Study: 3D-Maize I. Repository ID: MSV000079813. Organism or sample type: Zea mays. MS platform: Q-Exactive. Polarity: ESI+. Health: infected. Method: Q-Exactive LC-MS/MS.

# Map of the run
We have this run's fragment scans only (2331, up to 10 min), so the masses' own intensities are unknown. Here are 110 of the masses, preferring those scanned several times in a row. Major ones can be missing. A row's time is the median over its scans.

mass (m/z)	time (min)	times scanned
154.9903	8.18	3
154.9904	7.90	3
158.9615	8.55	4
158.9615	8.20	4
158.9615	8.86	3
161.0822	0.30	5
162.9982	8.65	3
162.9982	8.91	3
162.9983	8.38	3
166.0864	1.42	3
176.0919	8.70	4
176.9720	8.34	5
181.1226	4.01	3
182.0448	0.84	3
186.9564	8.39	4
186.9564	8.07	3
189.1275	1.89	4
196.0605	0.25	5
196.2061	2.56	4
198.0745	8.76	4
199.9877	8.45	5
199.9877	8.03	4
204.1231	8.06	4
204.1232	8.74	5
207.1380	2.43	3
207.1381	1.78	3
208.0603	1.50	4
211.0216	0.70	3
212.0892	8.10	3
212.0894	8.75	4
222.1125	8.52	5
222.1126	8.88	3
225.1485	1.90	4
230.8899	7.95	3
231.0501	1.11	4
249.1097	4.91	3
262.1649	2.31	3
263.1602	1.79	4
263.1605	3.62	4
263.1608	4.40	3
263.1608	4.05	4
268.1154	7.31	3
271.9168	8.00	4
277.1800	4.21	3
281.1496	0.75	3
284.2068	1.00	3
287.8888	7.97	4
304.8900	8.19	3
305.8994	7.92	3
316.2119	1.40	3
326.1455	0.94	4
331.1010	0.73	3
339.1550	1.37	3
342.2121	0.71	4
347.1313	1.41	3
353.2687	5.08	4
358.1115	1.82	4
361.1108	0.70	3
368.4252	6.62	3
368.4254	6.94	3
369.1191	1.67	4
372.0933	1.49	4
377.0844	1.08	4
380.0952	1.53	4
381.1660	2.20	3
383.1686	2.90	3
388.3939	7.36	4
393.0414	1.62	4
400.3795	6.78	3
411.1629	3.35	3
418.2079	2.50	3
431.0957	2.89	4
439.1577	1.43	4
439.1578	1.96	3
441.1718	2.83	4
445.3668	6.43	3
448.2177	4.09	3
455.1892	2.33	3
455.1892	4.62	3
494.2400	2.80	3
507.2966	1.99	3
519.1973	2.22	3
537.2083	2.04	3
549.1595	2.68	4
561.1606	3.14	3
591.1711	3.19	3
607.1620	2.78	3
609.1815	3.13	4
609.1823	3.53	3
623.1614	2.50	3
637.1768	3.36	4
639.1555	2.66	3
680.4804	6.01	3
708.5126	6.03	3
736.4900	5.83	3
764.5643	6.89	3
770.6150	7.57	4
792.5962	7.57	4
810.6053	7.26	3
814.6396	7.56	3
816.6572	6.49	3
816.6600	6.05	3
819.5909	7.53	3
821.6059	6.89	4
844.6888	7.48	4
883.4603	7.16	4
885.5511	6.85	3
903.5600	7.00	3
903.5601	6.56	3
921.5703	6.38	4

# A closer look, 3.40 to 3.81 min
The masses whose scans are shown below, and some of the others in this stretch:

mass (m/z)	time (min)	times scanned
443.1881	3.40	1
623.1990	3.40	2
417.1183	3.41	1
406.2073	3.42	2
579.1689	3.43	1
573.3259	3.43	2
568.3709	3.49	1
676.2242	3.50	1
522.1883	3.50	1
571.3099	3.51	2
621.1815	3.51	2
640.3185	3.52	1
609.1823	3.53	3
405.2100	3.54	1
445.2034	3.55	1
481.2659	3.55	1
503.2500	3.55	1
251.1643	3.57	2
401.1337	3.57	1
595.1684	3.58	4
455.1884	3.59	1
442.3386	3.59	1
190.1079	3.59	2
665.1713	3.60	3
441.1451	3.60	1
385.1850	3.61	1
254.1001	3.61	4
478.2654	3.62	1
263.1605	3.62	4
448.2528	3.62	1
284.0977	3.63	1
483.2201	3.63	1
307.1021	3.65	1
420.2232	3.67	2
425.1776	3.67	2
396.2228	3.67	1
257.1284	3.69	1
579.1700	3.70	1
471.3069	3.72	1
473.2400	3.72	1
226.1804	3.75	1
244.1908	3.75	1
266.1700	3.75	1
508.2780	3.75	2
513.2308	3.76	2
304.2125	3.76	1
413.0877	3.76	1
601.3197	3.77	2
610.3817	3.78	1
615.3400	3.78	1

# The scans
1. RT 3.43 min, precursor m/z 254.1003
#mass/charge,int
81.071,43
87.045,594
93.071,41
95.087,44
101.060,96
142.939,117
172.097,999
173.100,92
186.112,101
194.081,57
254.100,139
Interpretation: Tentatively 2-[acetyl(2-acetyloxyethyl)amino]ethyl acetate, CC(=O)OCCN(CCOC(C)=O)C(C)=O (C10H17NO5, [M+Na]+). Confidence 0.62.
Candidates for C10H17NO5 [M+Na]+, with the chance of each: 2-[acetyl(2-acetyloxyethyl)amino]ethyl acetate, CC(=O)OCCN(CCOC(C)=O)C(C)=O 62%; other 38%
Fragment ions: 254.100 precursor; 194.081 C10H12NO3+; 186.112 C9H16NO3+ loss of CHNaO2; 172.097 C8H14NO3+ loss of C2H3NaO2; 101.060 C5H9O2+; 93.071 C7H9+; 87.045 C4H7O2+

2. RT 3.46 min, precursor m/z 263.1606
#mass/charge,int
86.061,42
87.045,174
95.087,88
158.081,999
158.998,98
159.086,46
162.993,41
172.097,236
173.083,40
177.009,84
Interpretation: Tentative composition C11H23N2O5+. Confidence 0.80.
Candidates, with the chance of each: NCCOCCOCCNC(=O)CCCC(=O)O as [M+H]+ 6%; 2-(butanoylamino)-5-ethoxy-5-oxopentanoic acid, CCCC(=O)NC(CCC(=O)OCC)C(=O)O as [M+NH4]+ 6%; other 88%
Fragment ions: 172.097 C8H14NO3+ loss of C3H9NO2; 158.081 C7H12NO3+; 87.045 C4H7O2+

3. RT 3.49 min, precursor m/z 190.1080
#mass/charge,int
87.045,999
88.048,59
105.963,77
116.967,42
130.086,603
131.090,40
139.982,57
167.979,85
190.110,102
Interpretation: Ion formula C8H16NO4+; adduct and structure open. Confidence 1.00. Class: Carboxylic acids and derivatives.
Fragment ions: 190.110 precursor; 130.086 C6H12NO2+ loss of C2H4O2; 87.045 C4H7O2+

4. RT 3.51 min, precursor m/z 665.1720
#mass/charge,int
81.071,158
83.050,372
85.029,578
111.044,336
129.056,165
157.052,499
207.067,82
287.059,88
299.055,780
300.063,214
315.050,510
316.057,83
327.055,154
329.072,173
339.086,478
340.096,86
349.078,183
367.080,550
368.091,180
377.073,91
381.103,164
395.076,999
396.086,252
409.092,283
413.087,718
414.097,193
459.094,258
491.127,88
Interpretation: C30H33O17+; most likely C30H32O17 as [M+H]+. No structure assigned. Confidence 0.98.
Fragment ions: 459.094 C22H19O11+; 414.097 C21H18O9+•; 413.087 C21H17O9+; 409.092 C22H17O8+; 396.086 C21H16O8+•; 395.076 C21H15O8+; 381.103 C14H21O12+; 377.073 C14H17O12+; 368.091 C20H16O7+•; 367.080 C20H15O7+; 349.078 C13H17O11+; 339.086 C19H15O6+; 329.072 C10H17O12+; 327.055 C10H15O12+; 315.050 C16H11O7+; 300.063 C16H12O6+•; 299.055 C16H11O6+; 111.044 C6H7O2+; 85.029 C4H5O2+; 83.050 C5H7O+

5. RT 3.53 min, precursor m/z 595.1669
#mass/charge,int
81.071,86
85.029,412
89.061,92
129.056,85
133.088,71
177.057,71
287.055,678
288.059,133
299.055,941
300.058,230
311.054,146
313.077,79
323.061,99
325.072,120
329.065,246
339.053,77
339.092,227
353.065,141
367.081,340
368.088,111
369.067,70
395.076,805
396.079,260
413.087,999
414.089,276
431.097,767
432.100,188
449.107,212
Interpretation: Ion formula C27H31O15+; adduct and structure open. Confidence 1.00.
Fragment ions: 449.107 C21H21O11+; 431.097 C21H19O10+; 413.087 C21H17O9+; 369.067 C12H17O13+; 367.081 C20H15O7+; 353.065 C19H13O7+; 339.092 C12H19O11+; 329.065 C17H13O7+; 325.072 C18H13O6+; 323.061 C11H15O11+; 313.077 C10H17O11+; 311.054 C17H11O6+; 299.055 C16H11O6+; 287.055 C15H11O6+; 85.029 C4H5O2+

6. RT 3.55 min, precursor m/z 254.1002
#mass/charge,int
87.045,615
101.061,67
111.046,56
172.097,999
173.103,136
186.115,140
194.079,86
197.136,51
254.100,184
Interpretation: Tentatively 2-[acetyl(2-acetyloxyethyl)amino]ethyl acetate, CC(=O)OCCN(CCOC(C)=O)C(C)=O (C10H17NO5, [M+Na]+). Confidence 0.62.
Candidates for C10H17NO5 [M+Na]+, with the chance of each: 2-[acetyl(2-acetyloxyethyl)amino]ethyl acetate, CC(=O)OCCN(CCOC(C)=O)C(C)=O 62%; other 38%
Fragment ions: 254.100 precursor; 194.079 C8H13NNaO3+ loss of C2H4O2; 172.097 C8H14NO3+ loss of C2H3NaO2; 87.045 C4H7O2+

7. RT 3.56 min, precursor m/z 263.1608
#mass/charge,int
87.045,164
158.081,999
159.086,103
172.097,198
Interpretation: Tentative composition C11H23N2O5+. This scan alone may not settle the call. Confidence 0.76.
Fragment ions: 172.097 C8H14NO3+ loss of C3H9NO2; 158.081 C7H12NO3+; 87.045 C4H7O2+

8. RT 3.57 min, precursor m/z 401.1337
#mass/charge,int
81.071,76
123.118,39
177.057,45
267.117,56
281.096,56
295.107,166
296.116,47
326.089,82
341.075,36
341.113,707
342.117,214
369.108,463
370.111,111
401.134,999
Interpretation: Mass differences fit CH4O to 369.108, C2H4O2 to 341.113.

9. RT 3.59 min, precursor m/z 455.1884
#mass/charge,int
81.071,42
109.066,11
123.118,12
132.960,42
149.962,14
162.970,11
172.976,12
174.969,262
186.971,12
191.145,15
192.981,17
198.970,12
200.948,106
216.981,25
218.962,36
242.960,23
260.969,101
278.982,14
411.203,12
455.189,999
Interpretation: Ion formula C20H32NaO10+; adduct and structure open. This ion alone may not settle the call.

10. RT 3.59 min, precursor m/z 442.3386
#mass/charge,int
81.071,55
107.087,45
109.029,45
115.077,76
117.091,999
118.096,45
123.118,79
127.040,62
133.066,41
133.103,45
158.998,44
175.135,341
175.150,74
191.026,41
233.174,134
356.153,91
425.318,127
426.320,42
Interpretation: Tentative composition C21H48NO8+. This scan alone may not settle the call. Confidence 0.84.
Fragment ions: 233.174 C12H25O4+; 175.135 C12H17N+•; 133.066 C9H9O+; 127.040 C6H7O3+; 117.091 C6H13O2+; 109.029 C6H5O2+; 107.087 C8H11+; 81.071 C6H9+

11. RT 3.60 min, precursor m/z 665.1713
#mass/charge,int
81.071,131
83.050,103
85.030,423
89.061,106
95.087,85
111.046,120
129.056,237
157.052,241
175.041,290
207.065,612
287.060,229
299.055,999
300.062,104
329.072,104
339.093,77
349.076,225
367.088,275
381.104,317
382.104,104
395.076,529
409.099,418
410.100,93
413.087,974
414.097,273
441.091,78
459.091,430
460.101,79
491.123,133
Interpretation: C30H33O17+; most likely C30H32O17 as [M+H]+. No structure assigned. Confidence 0.91.
Fragment ions: 414.097 C21H18O9+•; 413.087 C21H17O9+; 409.099 C15H21O13+; 395.076 C21H15O8+; 382.104 C21H18O7+•; 381.104 C14H21O12+; 367.088 C13H19O12+; 349.076 C13H17O11+; 339.093 C12H19O11+; 329.072 C10H17O12+; 300.062 C16H12O6+•; 299.055 C16H11O6+; 287.060 C8H15O11+; 207.065 C11H11O4+; 95.087 C7H11+; 81.071 C6H9+

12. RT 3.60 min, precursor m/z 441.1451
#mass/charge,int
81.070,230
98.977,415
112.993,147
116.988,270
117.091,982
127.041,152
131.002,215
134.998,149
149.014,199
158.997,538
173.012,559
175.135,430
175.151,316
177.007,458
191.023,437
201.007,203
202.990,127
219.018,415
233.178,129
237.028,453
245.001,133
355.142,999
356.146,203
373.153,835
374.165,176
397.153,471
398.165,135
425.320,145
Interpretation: Small ions: 81.070 C6H9+.

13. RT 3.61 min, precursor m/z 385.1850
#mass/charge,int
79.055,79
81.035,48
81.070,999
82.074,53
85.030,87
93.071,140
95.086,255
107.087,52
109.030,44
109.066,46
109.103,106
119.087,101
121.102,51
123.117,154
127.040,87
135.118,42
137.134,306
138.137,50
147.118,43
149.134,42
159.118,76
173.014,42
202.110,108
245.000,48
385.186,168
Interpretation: Small ions: 127.040 C6H7O3+, 123.117 C9H15+, 95.086 C7H11+, 81.070 C6H9+.

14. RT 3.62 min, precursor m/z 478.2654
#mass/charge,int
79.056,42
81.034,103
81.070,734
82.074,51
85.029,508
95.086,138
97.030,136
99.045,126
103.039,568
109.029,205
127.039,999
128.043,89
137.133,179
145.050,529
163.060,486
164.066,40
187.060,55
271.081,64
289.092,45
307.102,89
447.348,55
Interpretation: Tentatively C=CC(C)(CCC=C(C)C)OC1OC(COC(=O)CC(C)(O)CC(=O)O)C(O)C(O)C1O or a related isomer (C22H36O10, [M+NH4]+). Confidence 0.51. Class: Saccharolipids.
Candidates for C22H36O10 [M+NH4]+, with the chance of each: C=CC(C)(CCC=C(C)C)OC1OC(COC(=O)CC(C)(O)CC(=O)O)C(O)C(O)C1O 37%; CC(C)=CCCC(C)=CCOC1OC(COC(=O)CC(C)(O)CC(=O)O)C(O)C(O)C1O (in silico) 3%; other 60%
Fragment ions: 307.102 C12H19O9+; 289.092 C12H17O8+; 187.060 C8H11O5+; 163.060 C6H11O5+; 145.050 C6H9O4+; 137.133 C10H17+; 127.039 C6H7O3+; 109.029 C6H5O2+; 103.039 C4H7O3+; 99.045 C5H7O2+; 95.086 C7H11+; 85.029 C4H5O2+; 81.070 C6H9+; 81.034 C5H5O+

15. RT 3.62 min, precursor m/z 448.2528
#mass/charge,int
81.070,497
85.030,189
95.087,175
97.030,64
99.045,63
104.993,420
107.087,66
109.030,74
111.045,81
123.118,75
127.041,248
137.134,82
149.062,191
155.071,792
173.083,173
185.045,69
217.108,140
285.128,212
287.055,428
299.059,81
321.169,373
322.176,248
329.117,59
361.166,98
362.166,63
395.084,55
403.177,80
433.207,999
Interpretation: Small ions: 137.134 C10H17+, 81.070 C6H9+.

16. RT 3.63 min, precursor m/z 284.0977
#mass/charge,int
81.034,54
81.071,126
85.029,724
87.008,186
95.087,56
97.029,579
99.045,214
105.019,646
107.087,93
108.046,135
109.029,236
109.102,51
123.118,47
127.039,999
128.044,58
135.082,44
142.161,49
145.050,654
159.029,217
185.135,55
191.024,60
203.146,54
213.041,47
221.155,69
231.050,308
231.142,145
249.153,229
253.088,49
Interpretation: C9H18NO9+; most likely C9H14O9 as [M+NH4]+. No structure assigned. Confidence 0.93.
Candidates for C9H14O9 [M+NH4]+, with the chance of each: O=C(O)CC(=O)OCC1OC(O)C(O)C(O)C1O 38%; other 62%
Fragment ions: 231.050 C9H11O7+ loss of 2 H2O + NH3; 213.041 C9H9O6+; 159.029 C6H7O5+; 145.050 C6H9O4+; 127.039 C6H7O3+; 109.102 C8H13+; 109.029 C6H5O2+; 107.087 C8H11+; 105.019 C3H5O4+; 99.045 C5H7O2+; 97.029 C5H5O2+; 95.087 C7H11+; 87.008 C3H3O3+; 85.029 C4H5O2+; 81.034 C5H5O+

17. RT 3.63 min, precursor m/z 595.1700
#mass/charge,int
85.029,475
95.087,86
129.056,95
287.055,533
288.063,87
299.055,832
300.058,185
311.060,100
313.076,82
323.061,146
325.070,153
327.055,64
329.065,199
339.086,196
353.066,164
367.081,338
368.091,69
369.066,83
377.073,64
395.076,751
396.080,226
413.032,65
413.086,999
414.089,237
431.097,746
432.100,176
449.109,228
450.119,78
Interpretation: Ion formula C27H31O15+; adduct and structure open. Confidence 1.00.
Fragment ions: 449.109 C21H21O11+; 431.097 C21H19O10+; 413.086 C21H17O9+; 377.073 C14H17O12+; 369.066 C12H17O13+; 367.081 C20H15O7+; 353.066 C19H13O7+; 339.086 C19H15O6+; 329.065 C17H13O7+; 327.055 C10H15O12+; 325.070 C18H13O6+; 323.061 C11H15O11+; 313.076 C10H17O11+; 311.060 C10H15O11+; 299.055 C16H11O6+; 287.055 C15H11O6+; 85.029 C4H5O2+

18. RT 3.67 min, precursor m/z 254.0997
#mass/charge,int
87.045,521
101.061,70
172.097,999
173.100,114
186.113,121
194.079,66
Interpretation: Tentatively 2-[acetyl(2-acetyloxyethyl)amino]ethyl acetate, CC(=O)OCCN(CCOC(C)=O)C(C)=O (C10H17NO5, [M+Na]+). Confidence 0.64. Class: Carboxylic acids and derivatives.
Candidates for C10H17NO5 [M+Na]+, with the chance of each: 2-[acetyl(2-acetyloxyethyl)amino]ethyl acetate, CC(=O)OCCN(CCOC(C)=O)C(C)=O 64%; other 36%
Fragment ions: 194.079 C8H13NNaO3+ loss of C2H4O2; 186.113 C9H16NO3+ loss of CHNaO2; 172.097 C8H14NO3+ loss of C2H3NaO2; 87.045 C4H7O2+

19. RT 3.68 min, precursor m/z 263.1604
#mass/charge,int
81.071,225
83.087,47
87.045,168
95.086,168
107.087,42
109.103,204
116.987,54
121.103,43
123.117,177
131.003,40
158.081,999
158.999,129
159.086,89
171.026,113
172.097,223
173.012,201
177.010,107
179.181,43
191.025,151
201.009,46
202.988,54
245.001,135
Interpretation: Tentative composition C11H23N2O5+. This scan alone may not settle the call. Confidence 0.81.
Fragment ions: 172.097 C8H14NO3+ loss of C3H9NO2; 158.081 C7H12NO3+; 123.117 C9H15+; 95.086 C7H11+; 87.045 C4H7O2+; 81.071 C6H9+

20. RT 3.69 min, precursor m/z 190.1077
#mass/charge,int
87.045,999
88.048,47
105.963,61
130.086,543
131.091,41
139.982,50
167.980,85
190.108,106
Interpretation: Ion formula C8H16NO4+; adduct and structure open. Confidence 1.00. Class: Carboxylic acids and derivatives.
Fragment ions: 190.108 precursor; 130.086 C6H12NO2+ loss of C2H4O2; 87.045 C4H7O2+

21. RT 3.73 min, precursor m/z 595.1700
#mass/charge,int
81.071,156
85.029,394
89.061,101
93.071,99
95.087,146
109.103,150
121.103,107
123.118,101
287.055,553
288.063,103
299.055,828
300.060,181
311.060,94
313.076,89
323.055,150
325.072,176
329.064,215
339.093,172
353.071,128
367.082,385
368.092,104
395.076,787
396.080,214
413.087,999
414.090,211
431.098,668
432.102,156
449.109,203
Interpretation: Ion formula C27H31O15+; adduct and structure open. Confidence 1.00.
Fragment ions: 449.109 C21H21O11+; 431.098 C21H19O10+; 413.087 C21H17O9+; 368.092 C20H16O7+•; 367.082 C20H15O7+; 353.071 C12H17O12+; 339.093 C12H19O11+; 325.072 C18H13O6+; 323.055 C18H11O6+; 313.076 C10H17O11+; 311.060 C10H15O11+; 299.055 C16H11O6+; 288.063 C15H12O6+•; 287.055 C15H11O6+; 85.029 C4H5O2+; 81.071 C6H9+

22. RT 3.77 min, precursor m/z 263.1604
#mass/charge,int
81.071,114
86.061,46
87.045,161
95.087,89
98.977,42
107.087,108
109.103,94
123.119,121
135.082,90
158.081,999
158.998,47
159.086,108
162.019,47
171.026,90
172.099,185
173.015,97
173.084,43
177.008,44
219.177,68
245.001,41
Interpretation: Tentative composition C11H23N2O5+. This scan alone may not settle the call. Confidence 0.81.
Fragment ions: 172.099 C11H12N2+•; 158.081 C7H12NO3+; 87.045 C4H7O2+; 86.061 C4H8NO+

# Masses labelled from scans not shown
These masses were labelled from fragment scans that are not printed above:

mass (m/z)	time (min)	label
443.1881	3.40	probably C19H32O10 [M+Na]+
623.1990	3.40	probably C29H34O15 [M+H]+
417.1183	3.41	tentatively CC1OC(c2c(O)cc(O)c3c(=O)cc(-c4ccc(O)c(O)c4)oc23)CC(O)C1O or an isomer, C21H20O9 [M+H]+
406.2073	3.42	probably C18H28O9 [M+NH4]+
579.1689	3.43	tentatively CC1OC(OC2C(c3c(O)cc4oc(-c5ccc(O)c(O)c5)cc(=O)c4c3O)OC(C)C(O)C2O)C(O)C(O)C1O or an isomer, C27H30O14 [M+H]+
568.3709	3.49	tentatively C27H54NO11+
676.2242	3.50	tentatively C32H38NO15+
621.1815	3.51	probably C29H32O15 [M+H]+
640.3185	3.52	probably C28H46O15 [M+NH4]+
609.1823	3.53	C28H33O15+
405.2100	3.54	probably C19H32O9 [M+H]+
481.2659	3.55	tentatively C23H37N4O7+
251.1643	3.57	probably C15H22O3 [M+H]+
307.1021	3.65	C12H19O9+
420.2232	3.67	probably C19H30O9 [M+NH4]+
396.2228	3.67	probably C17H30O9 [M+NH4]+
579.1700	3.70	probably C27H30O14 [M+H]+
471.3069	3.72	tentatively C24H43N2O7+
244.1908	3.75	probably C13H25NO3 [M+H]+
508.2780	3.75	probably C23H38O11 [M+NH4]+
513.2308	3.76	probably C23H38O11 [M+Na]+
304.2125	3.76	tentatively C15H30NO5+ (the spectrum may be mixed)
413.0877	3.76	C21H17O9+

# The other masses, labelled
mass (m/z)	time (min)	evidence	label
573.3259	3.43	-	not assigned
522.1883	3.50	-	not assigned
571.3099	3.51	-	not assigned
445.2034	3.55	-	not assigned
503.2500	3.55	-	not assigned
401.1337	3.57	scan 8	not assigned
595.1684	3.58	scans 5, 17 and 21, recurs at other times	C27H31O15+ (perhaps background, or a peak's tail)
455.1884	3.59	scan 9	probably C20H32NaO10+
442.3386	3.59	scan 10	tentatively C21H48NO8+
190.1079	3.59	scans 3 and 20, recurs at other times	C8H16NO4+ (perhaps background, or a peak's tail)
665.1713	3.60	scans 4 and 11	probably C30H32O17 [M+H]+
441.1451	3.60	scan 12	not assigned
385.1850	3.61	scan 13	not assigned
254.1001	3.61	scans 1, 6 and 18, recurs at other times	tentatively 2-[acetyl(2-acetyloxyethyl)amino]ethyl acetate, C10H17NO5 [M+Na]+, usually a lab contaminant (perhaps background, or a peak's tail)
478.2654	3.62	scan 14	tentatively C=CC(C)(CCC=C(C)C)OC1OC(COC(=O)CC(C)(O)CC(=O)O)C(O)C(O)C1O or an isomer, C22H36O10 [M+NH4]+
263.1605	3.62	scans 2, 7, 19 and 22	tentatively C11H23N2O5+
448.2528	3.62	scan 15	not assigned
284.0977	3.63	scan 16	probably C9H14O9 [M+NH4]+
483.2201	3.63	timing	probably [M+Na]+ of the molecule that gives 478.2654 (C22H36O10)
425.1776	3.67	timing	probably [M+Na]+ of the molecule that gives 420.2232 (C19H30O9)
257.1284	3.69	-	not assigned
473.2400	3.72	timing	probably [M+H-H2O]+ of the molecule that gives 508.2780 (C23H38O11)
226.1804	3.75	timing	probably [M+H-H2O]+ of the molecule that gives 244.1908 (C13H25NO3)
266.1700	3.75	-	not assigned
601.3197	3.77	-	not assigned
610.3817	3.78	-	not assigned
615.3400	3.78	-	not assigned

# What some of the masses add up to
- At 3.62 min, 2 masses probably come from one molecule, tentatively C=CC(C)(CCC=C(C)C)OC1OC(COC(=O)CC(C)(O)CC(=O)O)C(O)C(O)C1O or an isomer (C22H36O10): 478.2654 [M+NH4]+ and 483.2201 [M+Na]+.
- At 3.67 min, 2 masses probably come from one molecule, C19H30O9: 420.2232 [M+NH4]+ and 425.1776 [M+Na]+.
- At 3.75 min, 2 masses probably come from one molecule, C13H25NO3: 244.1908 [M+H]+ and 226.1804 [M+H-H2O]+.
- At 3.75 min, 2 masses probably come from one molecule, C23H38O11: 508.2780 [M+NH4]+ and 473.2400 [M+H-H2O]+.